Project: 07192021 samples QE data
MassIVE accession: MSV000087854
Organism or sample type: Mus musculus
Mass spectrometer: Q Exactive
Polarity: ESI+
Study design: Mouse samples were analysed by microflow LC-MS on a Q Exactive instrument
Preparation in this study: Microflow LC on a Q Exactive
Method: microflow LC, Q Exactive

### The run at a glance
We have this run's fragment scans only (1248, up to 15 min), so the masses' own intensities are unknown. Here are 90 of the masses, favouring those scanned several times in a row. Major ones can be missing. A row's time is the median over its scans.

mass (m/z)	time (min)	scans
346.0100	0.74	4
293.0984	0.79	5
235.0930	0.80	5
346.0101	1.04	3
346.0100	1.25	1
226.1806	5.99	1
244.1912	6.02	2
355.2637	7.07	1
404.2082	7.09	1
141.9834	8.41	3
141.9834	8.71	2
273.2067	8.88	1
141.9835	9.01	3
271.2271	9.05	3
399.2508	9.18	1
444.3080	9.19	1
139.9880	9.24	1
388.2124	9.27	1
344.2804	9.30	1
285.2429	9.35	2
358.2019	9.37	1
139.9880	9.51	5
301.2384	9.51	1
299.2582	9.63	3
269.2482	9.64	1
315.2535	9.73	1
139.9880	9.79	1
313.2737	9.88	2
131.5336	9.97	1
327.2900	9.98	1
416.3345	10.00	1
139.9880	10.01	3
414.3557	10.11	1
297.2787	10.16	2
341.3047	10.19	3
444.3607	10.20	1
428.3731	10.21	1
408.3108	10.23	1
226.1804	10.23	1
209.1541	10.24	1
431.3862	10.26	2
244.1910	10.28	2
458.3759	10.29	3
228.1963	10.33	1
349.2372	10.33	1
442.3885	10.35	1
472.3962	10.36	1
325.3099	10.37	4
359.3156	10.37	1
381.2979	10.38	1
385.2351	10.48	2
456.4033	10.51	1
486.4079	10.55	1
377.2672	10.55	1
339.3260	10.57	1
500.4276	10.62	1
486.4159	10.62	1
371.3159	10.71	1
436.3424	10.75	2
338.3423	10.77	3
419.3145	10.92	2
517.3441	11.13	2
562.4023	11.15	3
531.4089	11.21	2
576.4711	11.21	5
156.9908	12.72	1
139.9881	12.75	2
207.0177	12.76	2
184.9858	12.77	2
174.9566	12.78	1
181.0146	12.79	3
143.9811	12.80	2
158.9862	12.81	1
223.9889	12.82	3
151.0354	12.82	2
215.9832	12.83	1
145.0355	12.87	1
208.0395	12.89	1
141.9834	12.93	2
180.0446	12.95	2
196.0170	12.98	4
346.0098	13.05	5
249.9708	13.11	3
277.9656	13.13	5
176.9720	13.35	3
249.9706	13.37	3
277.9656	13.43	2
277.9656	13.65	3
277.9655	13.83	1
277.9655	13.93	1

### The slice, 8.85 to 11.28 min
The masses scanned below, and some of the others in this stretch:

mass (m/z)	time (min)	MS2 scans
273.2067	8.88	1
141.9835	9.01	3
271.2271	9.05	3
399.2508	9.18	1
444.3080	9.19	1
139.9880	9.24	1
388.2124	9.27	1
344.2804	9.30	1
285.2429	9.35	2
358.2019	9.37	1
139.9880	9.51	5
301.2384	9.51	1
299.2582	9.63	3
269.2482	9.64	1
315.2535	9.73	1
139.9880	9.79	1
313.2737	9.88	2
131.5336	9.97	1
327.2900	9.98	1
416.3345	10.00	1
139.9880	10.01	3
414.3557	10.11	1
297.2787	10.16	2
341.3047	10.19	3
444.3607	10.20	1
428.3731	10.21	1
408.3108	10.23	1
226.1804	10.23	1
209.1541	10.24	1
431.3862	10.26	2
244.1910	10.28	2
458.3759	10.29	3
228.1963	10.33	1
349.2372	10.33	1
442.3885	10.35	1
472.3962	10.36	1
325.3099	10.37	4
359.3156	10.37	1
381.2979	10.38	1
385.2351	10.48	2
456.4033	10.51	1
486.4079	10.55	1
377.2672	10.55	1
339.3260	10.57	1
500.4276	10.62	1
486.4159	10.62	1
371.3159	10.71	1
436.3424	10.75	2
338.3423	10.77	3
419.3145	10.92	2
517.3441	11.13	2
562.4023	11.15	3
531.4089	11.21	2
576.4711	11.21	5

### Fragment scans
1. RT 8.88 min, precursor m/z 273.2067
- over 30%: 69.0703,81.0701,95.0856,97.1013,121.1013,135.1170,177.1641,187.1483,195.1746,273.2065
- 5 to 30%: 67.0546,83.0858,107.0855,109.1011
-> Likely formula C15H28O4 ([M+H]+, ion C15H29O4+). (p = 0.96).
Structure candidates for C15H28O4 [M+H]+, most likely first: 14-methoxy-14-oxotetradecanoic acid, COC(=O)CCCCCCCCCCCCC(=O)O, p=0.43; Pentadecanedioic acid, O=C(O)CCCCCCCCCCCCCC(=O)O, p=0.06; none of these, p=0.51
Peaks: 67.0546 C5H7+; 69.0703 C5H9+; 81.0701 C6H9+; 83.0858 C6H11+; 95.0856 C7H11+; 97.1013 C7H13+; 107.0855 C8H11+; 109.1011 C8H13+; 121.1013 C9H13+; 135.1170 C10H15+; 177.1641 C13H21+; 187.1483 C14H19+; 195.1746 C13H23O+; 273.2065 C15H29O4+ precursor

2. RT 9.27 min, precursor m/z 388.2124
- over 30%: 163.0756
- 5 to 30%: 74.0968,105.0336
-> Ion formula C22H30NO5+; adduct and structure open. (p = 0.90).
Peaks: 74.0968 C4H12N+; 105.0336 C7H5O+; 163.0756 C10H11O2+

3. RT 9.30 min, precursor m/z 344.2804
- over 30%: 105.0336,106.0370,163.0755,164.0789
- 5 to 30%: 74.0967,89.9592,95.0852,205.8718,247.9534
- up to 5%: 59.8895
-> Not annotated.

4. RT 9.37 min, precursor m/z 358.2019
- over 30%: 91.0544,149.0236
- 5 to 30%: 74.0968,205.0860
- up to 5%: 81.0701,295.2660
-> Ion formula C21H28NO4+; adduct and structure open. (p = 1.00).
Peaks: 81.0701 C6H9+; 91.0544 C7H7+; 149.0236 C8H5O3+; 205.0860 C12H13O3+

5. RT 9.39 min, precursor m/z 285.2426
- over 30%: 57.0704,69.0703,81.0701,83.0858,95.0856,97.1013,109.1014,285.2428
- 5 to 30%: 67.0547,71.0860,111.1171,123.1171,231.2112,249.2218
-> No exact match. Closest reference: FA 18:2;O ([M+H]+ 297.2424), shifted by -12.0000 (-C). So [M+H]+ of C17H32O3. The formula is firmer than the structure.
Peaks: 57.0704 C4H9+; 67.0547 C5H7+; 69.0703 C5H9+; 71.0860 C5H11+; 81.0701 C6H9+; 83.0858 C6H11+; 95.0856 C7H11+; 97.1013 C7H13+; 109.1014 C8H13+; 111.1171 C8H15+; 123.1171 C9H15+; 231.2112 C17H27+; 249.2218 C17H29O+; 285.2428 C17H33O3+ precursor

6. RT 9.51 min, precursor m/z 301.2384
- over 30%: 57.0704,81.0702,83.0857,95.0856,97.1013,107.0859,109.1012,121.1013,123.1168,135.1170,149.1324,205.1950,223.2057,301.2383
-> Likely formula C17H32O4 ([M+H]+, ion C17H33O4+). (p = 0.95). Likely class: Fatty Acyls.
Structure candidates for C17H32O4 [M+H]+, most likely first: Heptadecanedioic acid, O=C(O)CCCCCCCCCCCCCCCC(=O)O, p=0.46; none of these, p=0.54
Peaks: 57.0704 C4H9+; 81.0702 C6H9+; 83.0857 C6H11+; 95.0856 C7H11+; 97.1013 C7H13+; 107.0859 C8H11+; 109.1012 C8H13+; 121.1013 C9H13+; 123.1168 C9H15+; 135.1170 C10H15+; 149.1324 C11H17+; 205.1950 C15H25+; 223.2057 C15H27O+; 301.2383 C17H33O4+ precursor

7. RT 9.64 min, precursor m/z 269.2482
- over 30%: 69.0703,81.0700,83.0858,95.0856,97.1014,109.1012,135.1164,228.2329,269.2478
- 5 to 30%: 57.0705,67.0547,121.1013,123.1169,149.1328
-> Ion formula C17H33O2+; adduct and structure open. (p = 0.99).
Peaks: 57.0705 C4H9+; 67.0547 C5H7+; 69.0703 C5H9+; 81.0700 C6H9+; 83.0858 C6H11+; 95.0856 C7H11+; 97.1014 C7H13+; 109.1012 C8H13+; 121.1013 C9H13+; 123.1169 C9H15+; 135.1164 C10H15+; 269.2478 C17H33O2+ precursor

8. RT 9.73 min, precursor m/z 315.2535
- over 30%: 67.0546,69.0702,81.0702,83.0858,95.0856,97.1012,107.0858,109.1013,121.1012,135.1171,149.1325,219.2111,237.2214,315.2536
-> [M+H]+ of C18H34O4; a weak lead is Octadecanedioic acid, O=C(O)CCCCCCCCCCCCCCCCC(=O)O or something close to it. (p = 0.57).
Peaks: 67.0546 C5H7+; 69.0702 C5H9+; 81.0702 C6H9+; 83.0858 C6H11+; 95.0856 C7H11+; 97.1012 C7H13+; 107.0858 C8H11+; 109.1013 C8H13+; 121.1012 C9H13+; 135.1171 C10H15+; 149.1325 C11H17+; 219.2111 C16H27+; 237.2214 C16H29O+; 315.2536 C18H35O4+ precursor

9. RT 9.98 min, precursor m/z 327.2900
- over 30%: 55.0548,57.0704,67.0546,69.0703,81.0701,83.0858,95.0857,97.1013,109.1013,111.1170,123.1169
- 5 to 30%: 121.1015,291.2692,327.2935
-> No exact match. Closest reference: FA 18:1 ([M+H]+ 283.2632), shifted by +44.0262 (+C2H4O). So [M+H]+ of C20H38O3. The formula is firmer than the structure.
Peaks: 55.0548 C4H7+; 57.0704 C4H9+; 67.0546 C5H7+; 69.0703 C5H9+; 81.0701 C6H9+; 83.0858 C6H11+; 95.0857 C7H11+; 97.1013 C7H13+; 109.1013 C8H13+; 111.1170 C8H15+; 121.1015 C9H13+; 123.1169 C9H15+; 291.2692 C20H35O+; 327.2935 C20H39O3+ precursor

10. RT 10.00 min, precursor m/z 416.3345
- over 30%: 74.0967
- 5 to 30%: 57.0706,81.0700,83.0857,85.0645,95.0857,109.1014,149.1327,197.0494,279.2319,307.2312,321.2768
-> Tentative composition C21H47NNaO5+. This ion alone may not settle the call. (p = 0.62).
Peaks: 57.0706 C4H9+; 74.0967 C4H12N+; 81.0700 C6H9+; 83.0857 C6H11+; 85.0645 C5H9O+; 95.0857 C7H11+; 109.1014 C8H13+; 149.1327 C11H17+; 279.2319 C18H31O2+

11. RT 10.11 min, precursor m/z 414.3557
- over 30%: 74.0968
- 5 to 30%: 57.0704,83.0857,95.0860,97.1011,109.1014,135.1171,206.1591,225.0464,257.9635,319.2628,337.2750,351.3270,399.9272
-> Ion formula C22H49NNaO4+; adduct and structure open. This ion alone may not settle the call. (p = 0.91).
Peaks: 57.0704 C4H9+; 74.0968 C4H12N+; 83.0857 C6H11+; 95.0860 C7H11+; 97.1011 C7H13+; 109.1014 C8H13+; 135.1171 C10H15+

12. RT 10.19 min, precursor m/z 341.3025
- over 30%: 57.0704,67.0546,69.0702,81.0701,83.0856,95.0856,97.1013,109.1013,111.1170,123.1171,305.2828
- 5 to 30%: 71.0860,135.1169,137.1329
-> Not annotated.

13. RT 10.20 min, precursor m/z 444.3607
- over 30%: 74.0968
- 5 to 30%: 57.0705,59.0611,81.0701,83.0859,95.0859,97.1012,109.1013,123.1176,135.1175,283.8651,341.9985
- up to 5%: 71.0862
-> Candidate ion formulas, none certain: C25H51NO3P+, score 0.32.

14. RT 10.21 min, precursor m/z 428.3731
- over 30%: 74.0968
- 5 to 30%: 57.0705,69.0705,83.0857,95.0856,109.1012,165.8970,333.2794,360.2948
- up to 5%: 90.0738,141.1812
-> Candidate ion formulas, none certain: C25H50NO4+, score 0.63. Under C25H50NO4+: assigned ions: 333.2794 C22H37O2+, 109.1012 C8H13+, 95.0856 C7H11+, 83.0857 C6H11+, 74.0968 C4H12N+, 69.0705 C5H9+, 57.0705 C4H9+.

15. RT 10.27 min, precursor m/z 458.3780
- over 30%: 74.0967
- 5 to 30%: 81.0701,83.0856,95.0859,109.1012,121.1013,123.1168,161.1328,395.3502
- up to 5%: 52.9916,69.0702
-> Candidate ion formulas, none certain: C33H48N+, score 0.42.

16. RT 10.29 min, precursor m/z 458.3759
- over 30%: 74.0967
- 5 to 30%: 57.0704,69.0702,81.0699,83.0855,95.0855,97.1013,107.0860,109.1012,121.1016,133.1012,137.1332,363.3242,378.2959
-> Candidate ion formulas, none certain: C26H53NO3P+, score 0.10.

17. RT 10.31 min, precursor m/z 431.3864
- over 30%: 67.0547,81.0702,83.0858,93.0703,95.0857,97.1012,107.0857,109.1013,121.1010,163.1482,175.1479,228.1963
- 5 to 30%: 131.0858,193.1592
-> Candidate ion formulas, none certain: C24H51N2O4+, score 0.12.

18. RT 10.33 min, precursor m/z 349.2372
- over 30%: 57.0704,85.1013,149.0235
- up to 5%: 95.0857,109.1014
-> [M+H]+ of C21H32O4; a weak lead is 2-O-(8-methylnonyl) 1-O-propyl benzene-1,2-dicarboxylate, CCCOC(=O)c1ccccc1C(=O)OCCCCCCCC(C)C or something close to it. (p = 0.51).
Peaks: 57.0704 C4H9+; 85.1013 C6H13+; 95.0857 C7H11+; 149.0235 C8H5O3+

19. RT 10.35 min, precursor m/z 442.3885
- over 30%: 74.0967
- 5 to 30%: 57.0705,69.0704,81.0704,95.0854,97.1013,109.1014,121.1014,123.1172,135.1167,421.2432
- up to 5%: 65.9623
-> Candidate ion formulas, none certain: C26H52NO4+, score 0.53. Under C26H52NO4+: peaks explained: 135.1167 C10H15+, 123.1172 C9H15+, 121.1014 C9H13+, 109.1014 C8H13+, 97.1013 C7H13+, 95.0854 C7H11+, 81.0704 C6H9+, 74.0967 C4H12N+, 69.0704 C5H9+, 57.0705 C4H9+.

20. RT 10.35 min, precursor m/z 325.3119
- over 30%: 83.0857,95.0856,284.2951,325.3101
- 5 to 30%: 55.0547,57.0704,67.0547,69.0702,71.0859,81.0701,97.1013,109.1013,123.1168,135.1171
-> Ion formula C21H41O2+; adduct and structure open. (p = 1.00).
Peaks: 55.0547 C4H7+; 57.0704 C4H9+; 67.0547 C5H7+; 69.0702 C5H9+; 71.0859 C5H11+; 81.0701 C6H9+; 83.0857 C6H11+; 95.0856 C7H11+; 97.1013 C7H13+; 109.1013 C8H13+; 123.1168 C9H15+; 135.1171 C10H15+; 325.3101 C21H41O2+ precursor

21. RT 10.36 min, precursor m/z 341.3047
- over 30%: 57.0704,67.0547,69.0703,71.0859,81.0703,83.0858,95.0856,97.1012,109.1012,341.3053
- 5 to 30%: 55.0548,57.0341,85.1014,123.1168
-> Likely the lipid MG 18:0 (C21H42O4, [M+H-H2O]+). (p = 0.79).
Peaks: 55.0548 C4H7+; 57.0341 C3H5O+; 57.0704 C4H9+; 67.0547 C5H7+; 69.0703 C5H9+; 71.0859 C5H11+; 81.0703 C6H9+; 83.0858 C6H11+; 85.1014 C6H13+; 95.0856 C7H11+; 97.1012 C7H13+; 109.1012 C8H13+; 123.1168 C9H15+; 341.3053 C21H41O3+ precursor

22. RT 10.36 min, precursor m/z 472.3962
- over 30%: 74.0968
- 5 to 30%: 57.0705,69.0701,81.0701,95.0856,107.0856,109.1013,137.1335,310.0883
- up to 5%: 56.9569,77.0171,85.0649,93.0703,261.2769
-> Not annotated.

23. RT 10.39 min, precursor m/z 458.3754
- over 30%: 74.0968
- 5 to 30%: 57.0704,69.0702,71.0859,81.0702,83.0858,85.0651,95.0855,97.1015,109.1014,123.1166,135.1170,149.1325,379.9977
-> Candidate ion formulas, none certain: C28H48N3O2+, score 0.60. The first would be C28H47N3O2 as [M+H]+. Under C28H48N3O2+: peaks explained: 149.1325 C11H17+, 135.1170 C10H15+, 123.1166 C9H15+, 109.1014 C8H13+, 97.1015 C7H13+, 95.0855 C7H11+, 85.0651 C5H9O+, 83.0858 C6H11+, 81.0702 C6H9+, 74.0968 C4H12N+, 71.0859 C5H11+, 69.0702 C5H9+, 57.0704 C4H9+.

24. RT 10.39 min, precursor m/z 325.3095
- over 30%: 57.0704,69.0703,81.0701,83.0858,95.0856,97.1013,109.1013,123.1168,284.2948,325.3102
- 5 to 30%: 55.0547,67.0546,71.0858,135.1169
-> Ion formula C21H41O2+; adduct and structure open. (p = 1.00). Likely class: Fatty Acyls.
Peaks: 55.0547 C4H7+; 57.0704 C4H9+; 67.0546 C5H7+; 69.0703 C5H9+; 71.0858 C5H11+; 81.0701 C6H9+; 83.0858 C6H11+; 95.0856 C7H11+; 97.1013 C7H13+; 109.1013 C8H13+; 123.1168 C9H15+; 135.1169 C10H15+; 325.3102 C21H41O2+ precursor

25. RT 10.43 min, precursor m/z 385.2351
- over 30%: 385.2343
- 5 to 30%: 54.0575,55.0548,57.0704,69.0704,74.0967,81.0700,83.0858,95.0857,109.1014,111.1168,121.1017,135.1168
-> Tentative composition C22H34NaO4+. A better scan would help confirm this. (p = 0.79).
Structure candidates for C22H34O4 [M+Na]+, most likely first: bis[(6-methylcyclohex-3-en-1-yl)methyl] hexanedioate, CC1CC=CCC1COC(=O)CCCCC(=O)OCC1CC=CCC1C, p=0.27; none of these, p=0.73
Peaks: 55.0548 C4H7+; 57.0704 C4H9+; 69.0704 C5H9+; 81.0700 C6H9+; 83.0858 C6H11+; 95.0857 C7H11+; 109.1014 C8H13+; 111.1168 C8H15+; 121.1017 C9H13+; 135.1168 C10H15+; 385.2343 C22H34NaO4+ precursor

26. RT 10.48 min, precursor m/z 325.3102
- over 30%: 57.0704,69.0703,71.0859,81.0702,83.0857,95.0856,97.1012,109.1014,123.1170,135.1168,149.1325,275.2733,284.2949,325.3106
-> Likely the lipid FA 21:1 (C21H40O2, [M+H]+). (p = 0.80).
Peaks: 57.0704 C4H9+; 69.0703 C5H9+; 71.0859 C5H11+; 81.0702 C6H9+; 83.0857 C6H11+; 95.0856 C7H11+; 97.1012 C7H13+; 109.1014 C8H13+; 123.1170 C9H15+; 135.1168 C10H15+; 149.1325 C11H17+; 275.2733 C20H35+; 325.3106 C21H41O2+ precursor

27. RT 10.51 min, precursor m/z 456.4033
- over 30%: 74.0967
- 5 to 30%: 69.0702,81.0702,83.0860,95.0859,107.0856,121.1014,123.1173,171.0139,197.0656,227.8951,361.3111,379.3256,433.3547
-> Not annotated.

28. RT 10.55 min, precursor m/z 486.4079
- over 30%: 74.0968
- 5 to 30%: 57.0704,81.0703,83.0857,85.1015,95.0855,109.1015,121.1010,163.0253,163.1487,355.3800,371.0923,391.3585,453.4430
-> Candidate ion formulas, none certain: C28H57NO3P+, score 0.30.

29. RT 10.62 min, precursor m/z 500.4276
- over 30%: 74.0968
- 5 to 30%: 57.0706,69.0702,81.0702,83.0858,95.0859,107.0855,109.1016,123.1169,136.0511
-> No confident match or formula.

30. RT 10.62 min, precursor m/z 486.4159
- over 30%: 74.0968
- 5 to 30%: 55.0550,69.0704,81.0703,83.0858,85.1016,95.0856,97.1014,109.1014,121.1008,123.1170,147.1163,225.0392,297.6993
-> Level 4: C28H56NO5+.
Peaks: 55.0550 C4H7+; 69.0704 C5H9+; 81.0703 C6H9+; 83.0858 C6H11+; 85.1016 C6H13+; 95.0856 C7H11+; 97.1014 C7H13+; 109.1014 C8H13+; 121.1008 C9H13+; 123.1170 C9H15+; 147.1163 C11H15+

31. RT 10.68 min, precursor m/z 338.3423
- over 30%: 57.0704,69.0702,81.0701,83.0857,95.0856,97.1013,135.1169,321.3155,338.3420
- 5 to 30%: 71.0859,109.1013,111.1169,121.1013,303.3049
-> Likely formula C22H43NO ([M+H]+, ion C22H44NO+). (p = 0.96). Likely class: Fatty Acyls.
Peaks: 57.0704 C4H9+; 69.0702 C5H9+; 71.0859 C5H11+; 81.0701 C6H9+; 83.0857 C6H11+; 95.0856 C7H11+; 97.1013 C7H13+; 109.1013 C8H13+; 111.1169 C8H15+; 121.1013 C9H13+; 135.1169 C10H15+; 303.3049 C22H39+; 321.3155 C22H41O+; 338.3420 C22H44NO+ precursor

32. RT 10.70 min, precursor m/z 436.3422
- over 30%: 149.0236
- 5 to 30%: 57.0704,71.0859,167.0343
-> Likely formula C26H42O4 ([M+NH4]+, ion C26H46NO4+). (p = 0.93).
Structure candidates for C26H42O4 [M+NH4]+, most likely first: Dinonyl phthalate, CCCCCCCCCOC(=O)c1ccccc1C(=O)OCCCCCCCCC, p=0.11; Octyl decyl phthalate, CCCCCCCCCCOC(=O)c1ccccc1C(=O)OCCCCCCCC, p=0.05; 1-O-heptyl 2-O-undecyl benzene-1,2-dicarboxylate, CCCCCCCCCCCOC(=O)c1ccccc1C(=O)OCCCCCCC, p=0.04; bis(2-ethylheptyl) benzene-1,2-dicarboxylate, CCCCCC(CC)COC(=O)c1ccccc1C(=O)OCC(CC)CCCCC, p=0.03; none of these, p=0.77
Peaks: 57.0704 C4H9+; 71.0859 C5H11+; 149.0236 C8H5O3+; 167.0343 C8H7O4+

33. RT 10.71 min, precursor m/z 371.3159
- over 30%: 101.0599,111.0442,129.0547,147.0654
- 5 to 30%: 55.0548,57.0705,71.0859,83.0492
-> Neutral formula C22H42O4 ([M+H]+); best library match Di(2-ethylhexyl) adipate, SMILES CCCCC(CC)COC(=O)CCCCC(=O)OCC(CC)CCCC.
Peaks: 55.0548 C4H7+; 57.0705 C4H9+; 71.0859 C5H11+; 83.0492 C5H7O+; 101.0599 C5H9O2+; 111.0442 C6H7O2+; 129.0547 C6H9O3+; 147.0654 C6H11O4+

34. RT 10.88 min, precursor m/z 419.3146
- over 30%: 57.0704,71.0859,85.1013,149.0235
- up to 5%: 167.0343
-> Candidate ion formulas, none certain: C24H44NaO4+, score 0.11. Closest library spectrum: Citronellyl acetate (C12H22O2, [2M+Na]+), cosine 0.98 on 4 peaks; too weak to name it.

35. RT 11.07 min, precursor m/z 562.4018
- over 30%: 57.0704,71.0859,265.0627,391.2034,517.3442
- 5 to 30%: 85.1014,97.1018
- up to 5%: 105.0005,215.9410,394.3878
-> Precursor loses C2H7N to 517.3442. Candidate ion formulas, none certain: C33H57NO4P+, score 0.14.

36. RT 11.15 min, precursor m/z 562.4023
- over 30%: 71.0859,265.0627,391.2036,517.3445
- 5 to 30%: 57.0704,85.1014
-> Precursor loses C2H7N to 517.3445. Candidate ion formulas, none certain: C33H57NO4P+, score 0.37.

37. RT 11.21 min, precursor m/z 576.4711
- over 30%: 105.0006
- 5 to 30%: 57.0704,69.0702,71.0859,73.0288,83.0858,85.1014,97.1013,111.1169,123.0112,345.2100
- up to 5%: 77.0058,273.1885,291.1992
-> Unassigned.

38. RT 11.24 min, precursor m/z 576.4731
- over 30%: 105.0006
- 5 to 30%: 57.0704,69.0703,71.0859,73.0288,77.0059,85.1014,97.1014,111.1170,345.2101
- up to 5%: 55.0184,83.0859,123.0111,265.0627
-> Not annotated.

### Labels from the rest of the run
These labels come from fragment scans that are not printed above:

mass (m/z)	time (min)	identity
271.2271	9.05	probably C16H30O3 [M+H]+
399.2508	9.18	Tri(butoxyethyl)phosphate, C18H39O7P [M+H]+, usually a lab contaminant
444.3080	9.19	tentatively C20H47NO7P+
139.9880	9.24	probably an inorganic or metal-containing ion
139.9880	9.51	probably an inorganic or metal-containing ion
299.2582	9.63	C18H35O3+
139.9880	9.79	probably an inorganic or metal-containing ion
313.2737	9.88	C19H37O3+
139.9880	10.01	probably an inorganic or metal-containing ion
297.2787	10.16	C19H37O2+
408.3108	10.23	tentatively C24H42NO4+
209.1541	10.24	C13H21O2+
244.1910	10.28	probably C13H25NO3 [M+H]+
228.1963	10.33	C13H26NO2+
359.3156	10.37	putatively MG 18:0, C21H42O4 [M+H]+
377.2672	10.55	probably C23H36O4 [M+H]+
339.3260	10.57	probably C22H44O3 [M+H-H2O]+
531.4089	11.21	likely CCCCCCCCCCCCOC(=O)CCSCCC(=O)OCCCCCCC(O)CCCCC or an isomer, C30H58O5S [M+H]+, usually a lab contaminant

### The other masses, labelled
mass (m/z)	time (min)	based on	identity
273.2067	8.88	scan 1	probably C15H28O4 [M+H]+
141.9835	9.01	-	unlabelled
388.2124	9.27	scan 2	C22H30NO5+
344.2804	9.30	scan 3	unlabelled
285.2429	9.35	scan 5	probably C17H32O3 [M+H]+
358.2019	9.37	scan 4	C21H28NO4+
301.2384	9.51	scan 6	probably C17H32O4 [M+H]+
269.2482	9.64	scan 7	C17H33O2+
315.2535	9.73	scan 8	tentatively Octadecanedioic acid or an isomer, C18H34O4 [M+H]+
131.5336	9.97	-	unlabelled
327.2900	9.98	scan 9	probably C20H38O3 [M+H]+
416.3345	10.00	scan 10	tentatively C21H47NNaO5+
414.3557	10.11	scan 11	probably C22H49NNaO4+
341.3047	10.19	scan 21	likely MG 18:0, C21H42O4 [M+H-H2O]+
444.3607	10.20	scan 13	unlabelled
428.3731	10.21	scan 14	unlabelled
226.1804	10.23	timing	probably [M+H-H2O]+ of the molecule that gives 244.1910 (C13H25NO3)
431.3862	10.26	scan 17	unlabelled
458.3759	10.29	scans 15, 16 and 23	unlabelled
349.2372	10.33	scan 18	tentatively 2-O-(8-methylnonyl) 1-O-propyl benzene-1,2-dicarboxylate or an isomer, C21H32O4 [M+H]+, usually a lab contaminant
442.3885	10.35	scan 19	unlabelled
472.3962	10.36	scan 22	unlabelled
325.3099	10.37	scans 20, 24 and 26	likely FA 21:1, C21H40O2 [M+H]+
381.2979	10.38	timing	probably [M+Na]+ of the molecule that gives 359.3156 (putatively MG 18:0)
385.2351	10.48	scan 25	tentatively C22H34NaO4+
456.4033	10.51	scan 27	unlabelled
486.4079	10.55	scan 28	unlabelled
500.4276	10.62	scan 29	unlabelled
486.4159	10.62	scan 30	C28H56NO5+
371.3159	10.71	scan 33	putatively Di(2-ethylhexyl) adipate, C22H42O4 [M+H]+, usually a lab contaminant
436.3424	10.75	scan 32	probably C26H42O4 [M+NH4]+
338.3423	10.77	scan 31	probably C22H43NO [M+H]+
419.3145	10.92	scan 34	unlabelled
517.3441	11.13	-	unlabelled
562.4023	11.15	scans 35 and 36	unlabelled
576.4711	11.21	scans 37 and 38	unlabelled

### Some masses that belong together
- At 10.28 min, 2 masses probably come from one molecule, C13H25NO3: 244.1910 [M+H]+ and 226.1804 [M+H-H2O]+.
- At 10.37 min, 2 masses probably come from one molecule, putatively MG 18:0 (C21H42O4): 359.3156 [M+H]+ and 381.2979 [M+Na]+.